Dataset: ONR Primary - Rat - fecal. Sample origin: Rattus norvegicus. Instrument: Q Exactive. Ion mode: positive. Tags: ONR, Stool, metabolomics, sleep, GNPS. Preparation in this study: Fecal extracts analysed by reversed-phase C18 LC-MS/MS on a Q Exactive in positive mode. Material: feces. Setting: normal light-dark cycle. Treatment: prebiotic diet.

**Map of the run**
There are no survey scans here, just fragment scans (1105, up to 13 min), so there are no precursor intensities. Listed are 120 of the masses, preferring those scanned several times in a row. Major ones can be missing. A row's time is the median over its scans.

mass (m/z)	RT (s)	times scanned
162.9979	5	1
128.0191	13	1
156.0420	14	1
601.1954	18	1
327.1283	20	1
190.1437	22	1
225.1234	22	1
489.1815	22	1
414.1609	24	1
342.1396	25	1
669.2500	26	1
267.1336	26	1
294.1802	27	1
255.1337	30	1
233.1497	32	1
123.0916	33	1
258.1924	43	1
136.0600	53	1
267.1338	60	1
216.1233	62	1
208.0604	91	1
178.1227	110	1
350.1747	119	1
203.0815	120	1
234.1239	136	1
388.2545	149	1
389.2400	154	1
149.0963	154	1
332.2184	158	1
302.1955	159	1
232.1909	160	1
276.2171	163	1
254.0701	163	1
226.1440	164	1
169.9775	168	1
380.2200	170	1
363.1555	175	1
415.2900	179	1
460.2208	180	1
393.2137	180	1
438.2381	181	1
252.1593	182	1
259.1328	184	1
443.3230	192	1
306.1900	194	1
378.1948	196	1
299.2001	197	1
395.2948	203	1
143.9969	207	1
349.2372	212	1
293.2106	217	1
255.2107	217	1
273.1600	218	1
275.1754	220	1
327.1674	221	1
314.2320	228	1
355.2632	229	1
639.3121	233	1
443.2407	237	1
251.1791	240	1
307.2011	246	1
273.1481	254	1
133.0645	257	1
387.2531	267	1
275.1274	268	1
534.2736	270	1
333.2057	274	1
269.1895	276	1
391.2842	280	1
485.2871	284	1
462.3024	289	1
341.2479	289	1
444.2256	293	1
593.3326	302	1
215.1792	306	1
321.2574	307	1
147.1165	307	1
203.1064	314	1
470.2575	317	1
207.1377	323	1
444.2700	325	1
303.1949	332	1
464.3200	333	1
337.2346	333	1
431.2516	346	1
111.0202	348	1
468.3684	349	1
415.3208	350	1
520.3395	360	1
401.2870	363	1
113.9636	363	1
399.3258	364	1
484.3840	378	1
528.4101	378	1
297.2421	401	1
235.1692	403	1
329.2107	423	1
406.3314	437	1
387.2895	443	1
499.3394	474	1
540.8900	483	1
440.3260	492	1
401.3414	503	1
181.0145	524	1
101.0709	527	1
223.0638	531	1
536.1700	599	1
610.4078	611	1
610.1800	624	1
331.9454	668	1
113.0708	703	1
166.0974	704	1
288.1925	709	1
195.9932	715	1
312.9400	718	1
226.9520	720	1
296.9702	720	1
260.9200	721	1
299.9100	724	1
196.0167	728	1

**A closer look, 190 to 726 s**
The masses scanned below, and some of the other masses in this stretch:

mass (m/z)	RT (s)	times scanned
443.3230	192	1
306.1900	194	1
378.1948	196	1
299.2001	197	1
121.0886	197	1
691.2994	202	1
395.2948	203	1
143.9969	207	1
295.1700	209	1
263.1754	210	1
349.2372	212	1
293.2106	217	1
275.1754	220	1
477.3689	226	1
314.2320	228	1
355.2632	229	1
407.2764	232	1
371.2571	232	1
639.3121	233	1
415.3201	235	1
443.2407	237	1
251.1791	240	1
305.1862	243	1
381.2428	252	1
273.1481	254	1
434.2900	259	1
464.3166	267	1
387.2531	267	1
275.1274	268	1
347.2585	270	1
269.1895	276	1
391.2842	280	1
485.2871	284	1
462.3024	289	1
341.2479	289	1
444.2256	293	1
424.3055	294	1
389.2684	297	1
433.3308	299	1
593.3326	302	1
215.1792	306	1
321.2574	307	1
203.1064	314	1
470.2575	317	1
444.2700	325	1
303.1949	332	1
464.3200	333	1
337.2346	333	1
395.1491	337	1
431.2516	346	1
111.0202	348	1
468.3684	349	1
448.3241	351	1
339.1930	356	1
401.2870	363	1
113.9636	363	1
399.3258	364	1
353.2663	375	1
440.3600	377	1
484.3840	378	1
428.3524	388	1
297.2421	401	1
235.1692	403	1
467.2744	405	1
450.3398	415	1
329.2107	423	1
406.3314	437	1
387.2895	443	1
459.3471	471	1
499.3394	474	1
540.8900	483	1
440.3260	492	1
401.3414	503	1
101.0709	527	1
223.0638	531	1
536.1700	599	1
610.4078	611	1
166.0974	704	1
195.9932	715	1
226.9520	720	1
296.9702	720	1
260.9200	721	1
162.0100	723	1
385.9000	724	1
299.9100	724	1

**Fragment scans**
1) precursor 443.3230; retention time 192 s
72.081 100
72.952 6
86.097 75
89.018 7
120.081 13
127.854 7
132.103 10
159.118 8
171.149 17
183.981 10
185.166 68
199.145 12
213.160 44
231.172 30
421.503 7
C22H43N4O5+; most likely C22H42N4O5 as [M+H]+. No structure assigned.
Assigned peaks: 72.081 C4H10N+; 86.097 C5H12N+; 120.081 C8H10N+; 132.103 C6H14NO2+; 159.118 C12H15+; 171.149 C9H19N2O+; 185.166 C10H21N2O+; 199.145 C10H19N2O2+; 213.160 C11H21N2O2+
Structure candidates for C22H42N4O5 [M+H]+, most likely first: CC(C)CC(NC(=O)C(NC(=O)C(CC(C)C)NC(=O)C(N)C(C)C)C(C)C)C(=O)O (0.11); other (0.89)

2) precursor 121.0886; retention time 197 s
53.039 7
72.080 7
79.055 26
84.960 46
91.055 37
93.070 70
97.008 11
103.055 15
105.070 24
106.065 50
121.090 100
Small ions: 106.065 C7H8N+, 105.070 C8H9+, 93.070 C7H9+, 91.055 C7H7+, 79.055 C6H7+, 53.039 C4H5+. Often a marker: 91.055 (benzyl or tropylium); isomers are possible. No confident formula. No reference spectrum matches.

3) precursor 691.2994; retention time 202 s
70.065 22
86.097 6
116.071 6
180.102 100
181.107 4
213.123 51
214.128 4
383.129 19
Small ions: 116.071 C5H10NO2+, 86.097 C5H12N+, 70.065 C4H8N+. Often a marker: 70.065 (proline immonium); isomers are possible. Candidate ion formulas, none certain: C39H44N2NaO8+ 0.22. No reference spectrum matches.

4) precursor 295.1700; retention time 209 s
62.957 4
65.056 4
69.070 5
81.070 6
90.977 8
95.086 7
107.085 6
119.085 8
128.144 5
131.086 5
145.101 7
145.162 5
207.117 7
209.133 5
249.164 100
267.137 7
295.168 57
Ion formula C20H23O2+; adduct and structure open. This scan alone may not settle the call.
Assigned peaks: 69.070 C5H9+; 81.070 C6H9+; 95.086 C7H11+; 107.085 C8H11+; 119.085 C9H11+; 131.086 C10H11+; 145.101 C11H13+; 207.117 C16H15+; 209.133 C16H17+; 249.164 C19H21+; 267.137 C18H19O2+; 295.168 C20H23O2+ (precursor)

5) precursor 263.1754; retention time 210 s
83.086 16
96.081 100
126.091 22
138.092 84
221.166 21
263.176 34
Ion formula probably C15H23N2O2+.
Assigned peaks: 83.086 C6H11+; 96.081 C6H10N+; 126.091 C7H12NO+; 138.092 C8H12NO+; 221.166 C13H21N2O+; 263.176 C15H23N2O2+ (precursor)

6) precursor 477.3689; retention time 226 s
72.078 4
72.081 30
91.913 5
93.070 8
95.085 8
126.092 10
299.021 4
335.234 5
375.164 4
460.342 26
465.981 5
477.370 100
Ion formula C28H49N2O4+; adduct and structure open.
Assigned peaks: 72.081 C4H10N+; 93.070 C7H9+; 95.085 C7H11+; 126.092 C7H12NO+; 335.234 C19H31N2O3+; 460.342 C28H46NO4+; 477.370 C28H49N2O4+ (precursor)

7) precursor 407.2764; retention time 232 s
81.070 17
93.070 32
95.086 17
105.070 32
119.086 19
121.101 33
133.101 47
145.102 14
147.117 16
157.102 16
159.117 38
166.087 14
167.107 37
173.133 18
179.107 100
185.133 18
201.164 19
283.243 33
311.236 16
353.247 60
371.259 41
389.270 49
Small ions: 173.133 C13H17+, 159.117 C12H15+, 157.102 C12H13+, 147.117 C11H15+, 145.102 C11H13+, 133.101 C10H13+, 121.101 C9H13+, 119.086 C9H11+, 105.070 C8H9+, 95.086 C7H11+, 93.070 C7H9+, 81.070 C6H9+. No confident formula. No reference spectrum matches.

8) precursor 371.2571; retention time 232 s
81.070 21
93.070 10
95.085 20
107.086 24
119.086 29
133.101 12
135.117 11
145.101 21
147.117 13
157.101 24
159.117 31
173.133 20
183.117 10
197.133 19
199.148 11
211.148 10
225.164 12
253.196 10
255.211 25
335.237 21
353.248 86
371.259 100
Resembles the [M+H-2H2O]+ spectrum of 1beta,3alpha,7alpha-Trihydroxy-5beta-cholan-24-oic Acid (CC(CCC(=O)O)C1CCC2C3C(O)CC4CC(O)CC(O)C4(C)C3CCC12C, m/z 373.2737); the precursor differs by -H2. 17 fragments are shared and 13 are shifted. Ion formula C24H35O3+. The link is tentative.
Assigned peaks: 93.070 C7H9+; 95.085 C7H11+; 107.086 C8H11+; 119.086 C9H11+; 133.101 C10H13+; 135.117 C10H15+; 145.101 C11H13+; 147.117 C11H15+; 157.101 C12H13+; 159.117 C12H15+; 173.133 C13H17+; 183.117 C14H15+; 197.133 C15H17+; 199.148 C15H19+; 211.148 C16H19+; 225.164 C17H21+; 253.196 C19H25+; 255.211 C19H27+; 335.237 C24H31O+; 353.248 C24H33O2+; 371.259 C24H35O3+ (precursor)

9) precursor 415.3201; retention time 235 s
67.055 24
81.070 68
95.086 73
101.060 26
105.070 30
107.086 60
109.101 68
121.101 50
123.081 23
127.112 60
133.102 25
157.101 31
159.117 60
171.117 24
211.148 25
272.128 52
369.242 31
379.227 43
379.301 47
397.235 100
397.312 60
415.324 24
Ion formula C27H43O3+; adduct and structure open.
Assigned peaks: 67.055 C5H7+; 81.070 C6H9+; 95.086 C7H11+; 101.060 C5H9O2+; 105.070 C8H9+; 107.086 C8H11+; 109.101 C8H13+; 121.101 C9H13+; 123.081 C8H11O+; 127.112 C8H15O+; 133.102 C10H13+; 157.101 C12H13+; 159.117 C12H15+; 171.117 C13H15+; 211.148 C16H19+; 379.301 C27H39O+; 397.312 C27H41O2+; 415.324 C27H43O3+ (precursor)

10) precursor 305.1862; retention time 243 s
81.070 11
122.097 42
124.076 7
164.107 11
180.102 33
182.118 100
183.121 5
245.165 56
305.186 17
Ion C17H25N2O3+; neutral C17H24N2O3, RDBE 7; structure open.
Assigned peaks: 81.070 C6H9+; 122.097 C8H12N+; 124.076 C7H10NO+; 164.107 C10H14NO+; 180.102 C10H14NO2+; 182.118 C10H16NO2+; 245.165 C15H21N2O+; 305.186 C17H25N2O3+ (precursor)

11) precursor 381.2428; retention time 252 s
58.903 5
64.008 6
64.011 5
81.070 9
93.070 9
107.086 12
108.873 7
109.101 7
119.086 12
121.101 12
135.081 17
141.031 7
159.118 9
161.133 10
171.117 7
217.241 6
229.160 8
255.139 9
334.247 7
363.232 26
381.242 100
Ion formula probably C25H33O3+.
Assigned peaks: 81.070 C6H9+; 93.070 C7H9+; 107.086 C8H11+; 109.101 C8H13+; 119.086 C9H11+; 121.101 C9H13+; 135.081 C9H11O+; 159.118 C12H15+; 161.133 C12H17+; 171.117 C13H15+; 255.139 C17H19O2+; 363.232 C25H31O2+; 381.242 C25H33O3+ (precursor)

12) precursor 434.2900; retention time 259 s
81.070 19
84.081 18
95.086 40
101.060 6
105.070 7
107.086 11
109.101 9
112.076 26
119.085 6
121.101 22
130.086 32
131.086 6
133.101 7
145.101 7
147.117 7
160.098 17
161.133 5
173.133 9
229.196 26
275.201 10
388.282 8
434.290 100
Ion formula C25H40NO5+; adduct and structure open.
Assigned peaks: 81.070 C6H9+; 84.081 C5H10N+; 95.086 C7H11+; 101.060 C5H9O2+; 105.070 C8H9+; 107.086 C8H11+; 109.101 C8H13+; 112.076 C6H10NO+; 119.085 C9H11+; 121.101 C9H13+; 130.086 C6H12NO2+; 131.086 C10H11+; 133.101 C10H13+; 145.101 C11H13+; 147.117 C11H15+; 161.133 C12H17+; 173.133 C13H17+; 229.196 C17H25+; 275.201 C18H27O2+; 434.290 C25H40NO5+ (precursor)

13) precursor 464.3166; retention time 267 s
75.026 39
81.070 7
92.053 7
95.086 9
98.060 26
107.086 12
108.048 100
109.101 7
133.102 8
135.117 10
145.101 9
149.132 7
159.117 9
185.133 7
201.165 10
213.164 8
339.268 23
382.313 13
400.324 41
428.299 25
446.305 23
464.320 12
Ion formula probably C27H46NO3S+.
Assigned peaks: 75.026 C3H7S+; 81.070 C6H9+; 92.053 C3H10NS+; 95.086 C7H11+; 98.060 C5H8NO+; 107.086 C8H11+; 108.048 C3H10NOS+; 109.101 C8H13+; 133.102 C10H13+; 135.117 C10H15+; 145.101 C11H13+; 149.132 C11H17+; 159.117 C12H15+; 185.133 C14H17+; 213.164 C16H21+; 339.268 C24H35O+; 382.313 C23H44NOS+; 428.299 C27H42NOS+; 464.320 C27H46NO3S+ (precursor)

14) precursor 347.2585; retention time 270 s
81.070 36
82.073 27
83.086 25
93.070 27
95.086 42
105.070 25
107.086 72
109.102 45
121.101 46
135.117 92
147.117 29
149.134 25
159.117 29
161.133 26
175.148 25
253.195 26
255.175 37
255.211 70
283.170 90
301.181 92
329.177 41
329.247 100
Ion formula C22H35O3+; adduct and structure open. Likely class: Steroids and steroid derivatives.
Assigned peaks: 81.070 C6H9+; 83.086 C6H11+; 93.070 C7H9+; 95.086 C7H11+; 105.070 C8H9+; 107.086 C8H11+; 109.102 C8H13+; 121.101 C9H13+; 135.117 C10H15+; 147.117 C11H15+; 149.134 C11H17+; 159.117 C12H15+; 161.133 C12H17+; 175.148 C13H19+; 253.195 C19H25+; 255.211 C19H27+; 329.247 C22H33O2+

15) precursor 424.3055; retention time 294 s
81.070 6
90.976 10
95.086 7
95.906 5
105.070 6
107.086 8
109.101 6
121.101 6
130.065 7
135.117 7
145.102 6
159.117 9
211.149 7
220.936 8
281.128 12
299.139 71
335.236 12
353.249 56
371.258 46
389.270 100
Tentatively 7-Ketodeoxycholic acid, CC(CCC(=O)O)C1CCC2C3C(=O)CC4CC(O)CCC4(C)C3CC(O)C12C or a related isomer (C24H38O5, [M+NH4]+).
Assigned peaks: 81.070 C6H9+; 95.086 C7H11+; 105.070 C8H9+; 107.086 C8H11+; 109.101 C8H13+; 121.101 C9H13+; 135.117 C10H15+; 145.102 C11H13+; 159.117 C12H15+; 211.149 C16H19+; 335.236 C24H31O+; 353.249 C24H33O2+; 371.258 C24H35O3+; 389.270 C24H37O4+
Structure candidates for C24H38O5 [M+NH4]+, most likely first: 7-Ketodeoxycholic acid, CC(CCC(=O)O)C1CCC2C3C(=O)CC4CC(O)CCC4(C)C3CC(O)C12C (0.08); CC(CCC(=O)O)C1CCC2C3C(=O)C(O)C4CC(O)CCC4(C)C3CCC12C (0.04); other (0.88)

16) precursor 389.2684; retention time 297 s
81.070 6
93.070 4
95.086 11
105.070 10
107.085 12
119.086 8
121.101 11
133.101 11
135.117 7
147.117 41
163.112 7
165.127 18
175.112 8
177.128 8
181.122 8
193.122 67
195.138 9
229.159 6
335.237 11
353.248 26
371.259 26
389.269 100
Elutes with scan 15, and the two masses fit one molecule, C24H38O5, as [M+NH4]+ there and [M+H-H2O]+ here. So this ion is probably C24H37O4+.
Assigned peaks: 81.070 C6H9+; 93.070 C7H9+; 95.086 C7H11+; 105.070 C8H9+; 107.085 C8H11+; 119.086 C9H11+; 121.101 C9H13+; 133.101 C10H13+; 135.117 C10H15+; 147.117 C11H15+; 163.112 C11H15O+; 175.112 C12H15O+; 177.128 C12H17O+; 181.122 C11H17O2+; 193.122 C12H17O2+; 229.159 C16H21O+; 335.237 C24H31O+; 353.248 C24H33O2+; 371.259 C24H35O3+; 389.269 C24H37O4+ (precursor)

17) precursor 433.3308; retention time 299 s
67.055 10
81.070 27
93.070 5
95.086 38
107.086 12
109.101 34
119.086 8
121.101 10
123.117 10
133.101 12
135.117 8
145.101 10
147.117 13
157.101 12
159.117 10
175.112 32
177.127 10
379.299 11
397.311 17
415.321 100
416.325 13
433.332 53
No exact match. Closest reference: Deoxycholic acid, CC(CCC(=O)O)C1CCC2C3CCC4CC(O)CCC4(C)C3CC(O)C12C ([M+H-H2O]+ 375.2894), shifted by +58.0419 (+C3H6O). 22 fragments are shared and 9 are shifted. That gives C27H45O4+. The scaffold is a hypothesis.
Assigned peaks: 67.055 C5H7+; 81.070 C6H9+; 93.070 C7H9+; 95.086 C7H11+; 107.086 C8H11+; 109.101 C8H13+; 119.086 C9H11+; 121.101 C9H13+; 123.117 C9H15+; 133.101 C10H13+; 135.117 C10H15+; 145.101 C11H13+; 147.117 C11H15+; 157.101 C12H13+; 159.117 C12H15+; 177.127 C12H17O+; 379.299 C27H39O+; 397.311 C27H41O2+; 415.321 C27H43O3+; 433.332 C27H45O4+ (precursor)

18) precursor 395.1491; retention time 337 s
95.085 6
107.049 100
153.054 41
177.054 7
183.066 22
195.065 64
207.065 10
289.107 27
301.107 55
Ion formula C23H23O6+; adduct and structure open.
Assigned peaks: 95.085 C7H11+; 107.049 C7H7O+; 153.054 C8H9O3+; 177.054 C10H9O3+; 183.066 C9H11O4+; 195.065 C10H11O4+; 207.065 C11H11O4+; 289.107 C16H17O5+; 301.107 C17H17O5+

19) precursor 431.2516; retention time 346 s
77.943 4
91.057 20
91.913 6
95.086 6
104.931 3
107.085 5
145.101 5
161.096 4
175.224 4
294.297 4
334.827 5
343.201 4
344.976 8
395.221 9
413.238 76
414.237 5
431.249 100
Small ions: 145.101 C11H13+, 107.085 C8H11+, 95.086 C7H11+. No confident formula. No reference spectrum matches.

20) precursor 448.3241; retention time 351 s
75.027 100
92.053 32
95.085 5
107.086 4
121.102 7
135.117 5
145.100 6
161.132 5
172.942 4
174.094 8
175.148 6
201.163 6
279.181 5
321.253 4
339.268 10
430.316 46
Ion formula probably C27H46NO2S+.
Assigned peaks: 75.027 C3H7S+; 92.053 C3H10NS+; 95.085 C7H11+; 107.086 C8H11+; 121.102 C9H13+; 135.117 C10H15+; 145.100 C11H13+; 161.132 C12H17+; 174.094 C8H16NOS+; 175.148 C13H19+; 201.163 C15H21+; 339.268 C24H35O+; 430.316 C27H44NOS+

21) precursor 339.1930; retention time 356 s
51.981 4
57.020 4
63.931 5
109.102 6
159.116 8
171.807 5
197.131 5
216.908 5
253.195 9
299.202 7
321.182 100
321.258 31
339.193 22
C20H28NaO3+; most likely C20H28O3 as [M+Na]+. No structure assigned.
Assigned peaks: 109.102 C8H13+; 159.116 C12H15+; 253.195 C19H25+; 299.202 C20H27O2+; 321.182 C20H26NaO2+; 339.193 C20H28NaO3+ (precursor)
Structure candidates for C20H28O3 [M+Na]+, most likely first: CC(C)(O)c1ccc2c(c1)CCC1C(C)(C(=O)O)CCCC21C (0.43); CC(C)c1ccc2c(c1)C(O)CC1C(C)(C(=O)O)CCCC21C (0.10); other (0.47)

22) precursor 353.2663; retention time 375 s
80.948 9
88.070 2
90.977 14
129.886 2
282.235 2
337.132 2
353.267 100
Ion formula probably C19H38NaO4+. Another ion of the same compound would help confirm this.

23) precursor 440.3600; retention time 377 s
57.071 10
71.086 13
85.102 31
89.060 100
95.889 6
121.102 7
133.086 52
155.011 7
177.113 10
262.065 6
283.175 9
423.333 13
C22H50NO7+; most likely C22H46O7 as [M+NH4]+. No structure assigned.
Assigned peaks: 57.071 C4H9+; 71.086 C5H11+; 85.102 C6H13+; 89.060 C4H9O2+; 121.102 C9H13+; 133.086 C6H13O3+; 177.113 C8H17O4+; 283.175 C12H27O7+; 423.333 C22H47O7+
Structure candidates for C22H46O7 [M+NH4]+, most likely first: CCCCCCCCCCOCCOCCOCCOCCOCCOCCO (0.45); CC(C)CCCCCCCOCCOCCOCCOCCOCCOCCO (0.06); other (0.49)

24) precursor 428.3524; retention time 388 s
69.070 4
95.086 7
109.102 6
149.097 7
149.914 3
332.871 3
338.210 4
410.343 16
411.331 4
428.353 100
Ion formula C28H46NO2+; adduct and structure open.
Assigned peaks: 69.070 C5H9+; 95.086 C7H11+; 109.102 C8H13+; 149.097 C10H13O+; 410.343 C28H44NO+; 428.353 C28H46NO2+ (precursor)
Structure candidates for C28H45NO2 [M+H]+, most likely first: CC1CCC2(C)C(C1)C(=O)CC1C3CCC4C(CN5CC(C)CCC5C4(C)O)C3CC12 (0.09); C=C(CCC(C)C1CC(O)N=C2C3=C(CCC21C)C1(C)CCC(O)CC1CC3)C(C)C (0.07); C=C(CCC(C)C1C(O)CN=C2C3=C(CCC21C)C1(C)CCC(O)CC1CC3)C(C)C (0.05); other (0.79)

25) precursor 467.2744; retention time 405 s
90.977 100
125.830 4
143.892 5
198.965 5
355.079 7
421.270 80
Ion formula probably C22H45KNaO6+. Another ion of the same compound would help confirm this.

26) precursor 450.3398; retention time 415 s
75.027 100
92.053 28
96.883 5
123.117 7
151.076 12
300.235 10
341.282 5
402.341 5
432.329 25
C27H48NO2S+; most likely C27H47NO2S as [M+H]+. No structure assigned.
Assigned peaks: 75.027 C3H7S+; 92.053 C3H10NS+; 123.117 C9H15+; 151.076 C9H11O2+; 300.235 C17H34NOS+; 432.329 C27H46NOS+
Structure candidates for C27H47NO2S [M+H]+, most likely first: CSCCNC(=O)CCC(C)C1CCC2C3CCC4CC(O)CCC4(C)C3CCC12C (in silico) (0.21); other (0.79)

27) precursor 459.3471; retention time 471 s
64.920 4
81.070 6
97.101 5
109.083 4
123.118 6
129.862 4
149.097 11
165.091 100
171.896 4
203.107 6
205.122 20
Ion formula C29H47O4+; adduct and structure open.
Assigned peaks: 81.070 C6H9+; 97.101 C7H13+; 123.118 C9H15+; 149.097 C10H13O+; 165.091 C10H13O2+; 203.107 C13H15O2+; 205.122 C13H17O2+

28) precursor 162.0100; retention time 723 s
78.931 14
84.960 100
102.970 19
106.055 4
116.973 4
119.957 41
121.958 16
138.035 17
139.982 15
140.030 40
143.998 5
Reads as inorganic or metal-containing ion.

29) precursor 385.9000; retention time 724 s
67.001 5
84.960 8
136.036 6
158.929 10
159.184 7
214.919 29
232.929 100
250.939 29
Reads as inorganic or metal-containing ion.

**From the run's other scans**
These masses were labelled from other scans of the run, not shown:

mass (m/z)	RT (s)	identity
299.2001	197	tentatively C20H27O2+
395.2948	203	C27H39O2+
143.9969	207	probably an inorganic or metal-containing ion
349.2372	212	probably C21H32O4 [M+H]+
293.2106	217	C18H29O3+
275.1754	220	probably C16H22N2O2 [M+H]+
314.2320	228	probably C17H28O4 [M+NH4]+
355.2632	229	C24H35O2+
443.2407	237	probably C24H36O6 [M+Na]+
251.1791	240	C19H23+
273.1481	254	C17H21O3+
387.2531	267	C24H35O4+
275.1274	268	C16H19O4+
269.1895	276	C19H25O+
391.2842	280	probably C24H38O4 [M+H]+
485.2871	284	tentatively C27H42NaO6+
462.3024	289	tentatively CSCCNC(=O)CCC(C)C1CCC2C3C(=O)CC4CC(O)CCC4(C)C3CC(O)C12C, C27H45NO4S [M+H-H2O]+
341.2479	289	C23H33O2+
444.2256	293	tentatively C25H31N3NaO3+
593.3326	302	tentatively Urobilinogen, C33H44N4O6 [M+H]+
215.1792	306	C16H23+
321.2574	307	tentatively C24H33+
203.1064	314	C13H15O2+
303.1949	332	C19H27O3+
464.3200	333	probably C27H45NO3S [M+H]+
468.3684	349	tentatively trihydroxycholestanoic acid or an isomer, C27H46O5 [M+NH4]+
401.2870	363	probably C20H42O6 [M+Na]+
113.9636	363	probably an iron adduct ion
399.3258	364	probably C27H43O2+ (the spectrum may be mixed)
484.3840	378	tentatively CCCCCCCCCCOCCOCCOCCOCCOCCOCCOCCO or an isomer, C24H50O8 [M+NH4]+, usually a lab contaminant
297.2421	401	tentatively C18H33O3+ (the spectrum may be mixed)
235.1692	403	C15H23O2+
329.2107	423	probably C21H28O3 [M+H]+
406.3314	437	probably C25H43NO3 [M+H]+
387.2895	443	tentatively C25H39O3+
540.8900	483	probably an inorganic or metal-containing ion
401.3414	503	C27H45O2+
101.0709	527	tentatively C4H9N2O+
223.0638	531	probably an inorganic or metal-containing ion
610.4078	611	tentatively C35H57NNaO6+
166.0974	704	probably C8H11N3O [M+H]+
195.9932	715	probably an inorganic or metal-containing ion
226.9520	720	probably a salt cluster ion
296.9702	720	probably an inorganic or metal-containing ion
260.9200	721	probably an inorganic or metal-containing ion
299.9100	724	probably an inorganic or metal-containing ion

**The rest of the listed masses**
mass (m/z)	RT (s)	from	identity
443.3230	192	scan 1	probably C22H42N4O5 [M+H]+
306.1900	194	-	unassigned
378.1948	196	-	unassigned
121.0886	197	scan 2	unassigned
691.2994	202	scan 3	unassigned
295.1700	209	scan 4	probably C20H23O2+
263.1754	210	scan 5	tentatively C15H23N2O2+
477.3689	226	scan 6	C28H49N2O4+
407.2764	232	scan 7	unassigned
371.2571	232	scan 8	C24H35O3+
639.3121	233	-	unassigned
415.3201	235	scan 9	C27H43O3+
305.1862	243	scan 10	C17H25N2O3+
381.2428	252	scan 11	tentatively C25H33O3+
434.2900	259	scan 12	C25H40NO5+
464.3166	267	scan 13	tentatively C27H46NO3S+
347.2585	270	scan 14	C22H35O3+
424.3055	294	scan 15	tentatively 7-Ketodeoxycholic acid or an isomer, C24H38O5 [M+NH4]+
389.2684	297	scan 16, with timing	probably [M+H-H2O]+ of the molecule that gives 424.3055 (tentatively 7-Ketodeoxycholic acid or an isomer)
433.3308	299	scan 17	C27H45O4+
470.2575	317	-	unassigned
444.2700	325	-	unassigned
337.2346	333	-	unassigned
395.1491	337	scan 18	C23H23O6+
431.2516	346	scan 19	unassigned
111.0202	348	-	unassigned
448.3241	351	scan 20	tentatively C27H46NO2S+
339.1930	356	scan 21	probably C20H28O3 [M+Na]+
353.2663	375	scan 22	tentatively C19H38NaO4+
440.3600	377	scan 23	probably C22H46O7 [M+NH4]+
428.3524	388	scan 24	C28H46NO2+
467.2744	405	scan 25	tentatively C22H45KNaO6+
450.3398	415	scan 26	probably C27H47NO2S [M+H]+
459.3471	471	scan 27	C29H47O4+
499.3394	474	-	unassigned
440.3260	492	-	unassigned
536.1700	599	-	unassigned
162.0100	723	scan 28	probably an inorganic or metal-containing ion
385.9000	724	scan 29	probably an inorganic or metal-containing ion

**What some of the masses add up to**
- At 294 s, 2 masses probably come from one molecule, tentatively 7-Ketodeoxycholic acid or an isomer (C24H38O5): 424.3055 [M+NH4]+ and 389.2684 [M+H-H2O]+.